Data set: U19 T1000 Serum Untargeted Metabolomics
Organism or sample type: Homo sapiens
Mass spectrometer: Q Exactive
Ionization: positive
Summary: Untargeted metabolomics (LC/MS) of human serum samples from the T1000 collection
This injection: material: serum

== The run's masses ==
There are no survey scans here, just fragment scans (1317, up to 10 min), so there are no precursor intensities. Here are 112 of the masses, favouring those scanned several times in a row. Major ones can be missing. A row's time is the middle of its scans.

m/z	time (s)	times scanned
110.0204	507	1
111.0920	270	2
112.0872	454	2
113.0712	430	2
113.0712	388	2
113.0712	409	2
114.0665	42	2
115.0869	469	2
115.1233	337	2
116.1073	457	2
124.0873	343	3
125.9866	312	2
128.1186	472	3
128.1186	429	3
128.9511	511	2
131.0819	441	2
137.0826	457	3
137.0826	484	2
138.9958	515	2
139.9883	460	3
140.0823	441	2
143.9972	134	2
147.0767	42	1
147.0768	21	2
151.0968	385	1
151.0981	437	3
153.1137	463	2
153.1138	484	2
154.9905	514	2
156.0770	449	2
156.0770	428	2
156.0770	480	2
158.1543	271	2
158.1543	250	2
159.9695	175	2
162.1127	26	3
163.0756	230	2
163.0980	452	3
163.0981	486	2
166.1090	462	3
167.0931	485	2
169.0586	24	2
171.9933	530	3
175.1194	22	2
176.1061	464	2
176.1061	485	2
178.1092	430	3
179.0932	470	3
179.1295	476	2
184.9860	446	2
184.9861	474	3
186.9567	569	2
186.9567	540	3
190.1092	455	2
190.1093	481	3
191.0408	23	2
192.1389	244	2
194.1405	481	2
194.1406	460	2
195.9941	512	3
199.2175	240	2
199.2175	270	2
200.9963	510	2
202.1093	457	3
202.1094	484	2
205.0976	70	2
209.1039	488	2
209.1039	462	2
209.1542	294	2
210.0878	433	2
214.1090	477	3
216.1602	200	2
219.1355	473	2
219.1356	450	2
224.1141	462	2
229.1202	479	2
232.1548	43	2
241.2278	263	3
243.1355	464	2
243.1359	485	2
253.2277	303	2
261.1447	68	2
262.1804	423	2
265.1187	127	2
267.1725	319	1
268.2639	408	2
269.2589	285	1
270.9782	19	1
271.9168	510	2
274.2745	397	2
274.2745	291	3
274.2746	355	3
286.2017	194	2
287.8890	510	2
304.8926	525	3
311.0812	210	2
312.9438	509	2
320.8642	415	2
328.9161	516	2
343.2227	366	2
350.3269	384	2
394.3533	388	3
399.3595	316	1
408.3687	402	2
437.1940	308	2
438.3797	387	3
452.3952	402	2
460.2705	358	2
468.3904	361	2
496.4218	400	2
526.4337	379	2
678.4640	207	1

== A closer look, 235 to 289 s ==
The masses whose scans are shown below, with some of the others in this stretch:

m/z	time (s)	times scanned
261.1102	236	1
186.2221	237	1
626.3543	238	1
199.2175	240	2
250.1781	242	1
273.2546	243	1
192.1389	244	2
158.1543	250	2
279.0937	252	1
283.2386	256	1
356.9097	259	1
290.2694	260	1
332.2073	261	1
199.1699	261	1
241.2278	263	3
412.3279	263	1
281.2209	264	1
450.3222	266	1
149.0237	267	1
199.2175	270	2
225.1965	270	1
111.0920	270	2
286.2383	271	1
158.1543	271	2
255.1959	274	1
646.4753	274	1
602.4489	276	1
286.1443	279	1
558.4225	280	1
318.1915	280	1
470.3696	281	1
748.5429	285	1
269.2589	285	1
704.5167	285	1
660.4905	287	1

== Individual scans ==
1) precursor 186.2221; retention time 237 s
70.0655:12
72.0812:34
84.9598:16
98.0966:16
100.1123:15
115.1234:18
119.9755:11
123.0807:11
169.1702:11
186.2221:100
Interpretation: Ion formula probably C12H28N+.

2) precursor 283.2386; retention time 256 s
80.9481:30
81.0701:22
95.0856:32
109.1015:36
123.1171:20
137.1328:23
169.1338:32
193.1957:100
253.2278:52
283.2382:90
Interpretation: Likely formula C16H30N2O2 ([M+H]+, ion C16H31N2O2+). Estimated probability 0.84.
Peak formulas, by exact mass: m/z 283.2382 C16H31N2O2+ precursor; m/z 253.2278 C15H29N2O+ (CH2O lost); m/z 193.1957 C14H25+ (C2H6N2O2 lost); m/z 169.1338 C9H17N2O+; m/z 137.1328 C10H17+; m/z 123.1171 C9H15+; m/z 109.1015 C8H13+; m/z 95.0856 C7H11+; m/z 81.0701 C6H9+

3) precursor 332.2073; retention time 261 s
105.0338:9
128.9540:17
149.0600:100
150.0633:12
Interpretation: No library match. Ranked ion formulas (unconfirmed): C16H30NO6+ 0.56. If C16H30NO6+: fragment formulas: 149.0600 C9H9O2+, 105.0338 C7H5O+.

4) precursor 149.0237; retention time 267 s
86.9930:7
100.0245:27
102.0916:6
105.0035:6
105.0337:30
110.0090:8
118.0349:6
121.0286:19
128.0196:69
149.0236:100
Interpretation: Composition C8H5O3+; not identified further. This scan alone may not settle the call.

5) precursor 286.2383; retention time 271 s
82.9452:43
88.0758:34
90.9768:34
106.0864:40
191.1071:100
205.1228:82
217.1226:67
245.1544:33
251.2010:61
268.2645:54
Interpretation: Ion formula probably C16H32NO3+. Much of the strong signal is not assigned to this ion.

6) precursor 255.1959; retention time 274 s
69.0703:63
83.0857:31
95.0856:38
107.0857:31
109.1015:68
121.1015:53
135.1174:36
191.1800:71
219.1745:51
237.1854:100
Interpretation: Likely formula C15H26O3 ([M+H]+, ion C15H27O3+). Estimated probability 0.86.
Peak formulas, by exact mass: m/z 237.1854 C15H25O2+ (H2O lost); m/z 219.1745 C15H23O+ (2 H2O lost); m/z 191.1800 C14H23+ (CH2O2 + H2O lost); m/z 135.1174 C10H15+; m/z 121.1015 C9H13+; m/z 109.1015 C8H13+; m/z 107.0857 C8H11+; m/z 95.0856 C7H11+; m/z 83.0857 C6H11+; m/z 69.0703 C5H9+

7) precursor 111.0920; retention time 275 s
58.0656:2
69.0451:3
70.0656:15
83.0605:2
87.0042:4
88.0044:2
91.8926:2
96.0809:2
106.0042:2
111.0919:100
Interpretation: Composition C6H11N2+; not identified further. Estimated probability 1.00.
Peak formulas, by exact mass: m/z 111.0919 C6H11N2+ precursor; m/z 83.0605 C4H7N2+ (C2H4 lost); m/z 70.0656 C4H8N+ (C2H3N lost); m/z 69.0451 C3H5N2+ (C3H6 lost); m/z 58.0656 C3H8N+ (C3H3N lost)

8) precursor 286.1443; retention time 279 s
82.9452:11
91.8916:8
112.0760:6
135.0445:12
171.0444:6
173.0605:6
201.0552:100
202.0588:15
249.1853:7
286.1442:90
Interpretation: Composition C17H20NO3+; not identified further. Estimated probability 1.00. Likely class: Benzodioxoles.
Peak formulas, by exact mass: m/z 286.1442 C17H20NO3+ precursor; m/z 201.0552 C12H9O3+ (C5H11N lost); m/z 173.0605 C11H9O2+; m/z 171.0444 C11H7O2+; m/z 135.0445 C8H7O2+; m/z 112.0760 C6H10NO+

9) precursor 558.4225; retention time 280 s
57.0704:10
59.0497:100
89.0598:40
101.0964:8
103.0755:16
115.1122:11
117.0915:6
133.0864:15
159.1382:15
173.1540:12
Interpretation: Likely formula C27H56O10 ([M+NH4]+, ion C27H60NO10+). Estimated probability 0.94.
Peak formulas, by exact mass: m/z 173.1540 C10H21O2+; m/z 159.1382 C9H19O2+; m/z 133.0864 C6H13O3+; m/z 117.0915 C6H13O2+; m/z 115.1122 C7H15O+; m/z 103.0755 C5H11O2+; m/z 101.0964 C6H13O+; m/z 89.0598 C4H9O2+; m/z 59.0497 C3H7O+; m/z 57.0704 C4H9+
Possible structures for C27H56O10 [M+NH4]+ (probability): CCCCOCC(C)OCC(C)OCC(C)OCC(C)OCC(C)OCCOCCOCCOCCO (in silico): 0.09; CCCCCOCCOCCOCCOCCOCCOCCOCCOCCOCCOCCCC: 0.08; not listed: 0.83

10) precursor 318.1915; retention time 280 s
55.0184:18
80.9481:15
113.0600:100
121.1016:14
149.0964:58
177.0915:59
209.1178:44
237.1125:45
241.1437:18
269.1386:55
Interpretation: Likely formula C15H24O6 ([M+NH4]+, ion C15H28NO6+). Estimated probability 0.94.
Peak formulas, by exact mass: m/z 269.1386 C14H21O5+; m/z 241.1437 C13H21O4+ (C2H7NO2 lost); m/z 237.1125 C13H17O4+; m/z 209.1178 C12H17O3+; m/z 149.0964 C10H13O+; m/z 121.1016 C9H13+; m/z 113.0600 C6H9O2+; m/z 55.0184 C3H3O+

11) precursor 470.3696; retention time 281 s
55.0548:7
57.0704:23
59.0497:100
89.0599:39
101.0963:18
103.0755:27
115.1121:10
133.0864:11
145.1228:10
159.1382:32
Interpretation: Likely formula C23H48O8 ([M+NH4]+, ion C23H52NO8+). Estimated probability 0.98. Likely class: Organooxygen compounds.
Peak formulas, by exact mass: m/z 159.1382 C9H19O2+; m/z 145.1228 C8H17O2+; m/z 133.0864 C6H13O3+; m/z 115.1121 C7H15O+; m/z 103.0755 C5H11O2+; m/z 101.0963 C6H13O+; m/z 89.0599 C4H9O2+; m/z 59.0497 C3H7O+; m/z 57.0704 C4H9+; m/z 55.0548 C4H7+
Possible structures for C23H48O8 [M+NH4]+ (probability): CCCCOCCCOCCOCCOCCOCCOCCOCCOCCCC (in silico): 0.08; CCCCCOCCOCCOCCOCCOCCOCCOCCOCCCC: 0.04; not listed: 0.88

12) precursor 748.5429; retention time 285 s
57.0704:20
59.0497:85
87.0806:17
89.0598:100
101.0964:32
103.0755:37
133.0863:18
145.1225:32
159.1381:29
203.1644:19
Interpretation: Likely formula C36H74O14 ([M+NH4]+, ion C36H78NO14+). Estimated probability 0.93.
Peak formulas, by exact mass: m/z 203.1644 C11H23O3+; m/z 159.1381 C9H19O2+; m/z 145.1225 C8H17O2+; m/z 133.0863 C6H13O3+; m/z 103.0755 C5H11O2+; m/z 101.0964 C6H13O+; m/z 89.0598 C4H9O2+; m/z 87.0806 C5H11O+; m/z 59.0497 C3H7O+; m/z 57.0704 C4H9+

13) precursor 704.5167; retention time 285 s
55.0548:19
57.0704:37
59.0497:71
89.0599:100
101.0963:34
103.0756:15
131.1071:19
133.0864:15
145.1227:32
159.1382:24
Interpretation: Likely formula C34H70O13 ([M+NH4]+, ion C34H74NO13+). Estimated probability 0.95.
Peak formulas, by exact mass: m/z 159.1382 C9H19O2+; m/z 145.1227 C8H17O2+; m/z 133.0864 C6H13O3+; m/z 131.1071 C7H15O2+; m/z 103.0756 C5H11O2+; m/z 101.0963 C6H13O+; m/z 89.0599 C4H9O2+; m/z 59.0497 C3H7O+; m/z 57.0704 C4H9+; m/z 55.0548 C4H7+

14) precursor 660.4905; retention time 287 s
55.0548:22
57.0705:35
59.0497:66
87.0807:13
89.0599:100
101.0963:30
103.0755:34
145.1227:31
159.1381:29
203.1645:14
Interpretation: Likely formula C32H66O12 ([M+NH4]+, ion C32H70NO12+). Estimated probability 0.98.
Peak formulas, by exact mass: m/z 203.1645 C11H23O3+; m/z 159.1381 C9H19O2+; m/z 145.1227 C8H17O2+; m/z 103.0755 C5H11O2+; m/z 101.0963 C6H13O+; m/z 89.0599 C4H9O2+; m/z 87.0807 C5H11O+; m/z 59.0497 C3H7O+; m/z 57.0705 C4H9+; m/z 55.0548 C4H7+

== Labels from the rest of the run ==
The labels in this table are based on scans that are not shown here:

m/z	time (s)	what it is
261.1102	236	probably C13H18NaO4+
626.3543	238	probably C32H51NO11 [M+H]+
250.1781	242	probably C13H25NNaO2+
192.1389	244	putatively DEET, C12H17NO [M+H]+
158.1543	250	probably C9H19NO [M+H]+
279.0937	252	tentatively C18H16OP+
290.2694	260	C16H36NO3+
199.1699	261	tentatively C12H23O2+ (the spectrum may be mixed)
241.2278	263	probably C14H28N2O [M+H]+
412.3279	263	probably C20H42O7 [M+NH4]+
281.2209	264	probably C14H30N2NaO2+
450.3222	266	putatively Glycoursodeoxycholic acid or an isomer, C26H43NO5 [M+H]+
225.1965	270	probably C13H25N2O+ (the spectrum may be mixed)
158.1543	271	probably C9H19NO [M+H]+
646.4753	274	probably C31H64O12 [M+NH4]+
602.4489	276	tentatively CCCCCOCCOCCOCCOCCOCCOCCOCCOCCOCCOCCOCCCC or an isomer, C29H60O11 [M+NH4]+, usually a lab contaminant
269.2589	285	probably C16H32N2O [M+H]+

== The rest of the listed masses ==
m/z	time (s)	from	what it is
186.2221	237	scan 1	tentatively C12H28N+
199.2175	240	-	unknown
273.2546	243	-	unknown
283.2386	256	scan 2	probably C16H30N2O2 [M+H]+
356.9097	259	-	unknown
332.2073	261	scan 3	unknown
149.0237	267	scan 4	probably C8H5O3+
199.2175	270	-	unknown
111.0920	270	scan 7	C6H11N2+
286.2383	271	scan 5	tentatively C16H32NO3+ (the spectrum may be mixed)
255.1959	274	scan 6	probably C15H26O3 [M+H]+
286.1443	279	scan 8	C17H20NO3+
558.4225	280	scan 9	probably C27H56O10 [M+NH4]+
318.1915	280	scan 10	probably C15H24O6 [M+NH4]+
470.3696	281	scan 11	probably C23H48O8 [M+NH4]+
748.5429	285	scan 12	probably C36H74O14 [M+NH4]+
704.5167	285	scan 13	probably C34H70O13 [M+NH4]+
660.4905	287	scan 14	probably C32H66O12 [M+NH4]+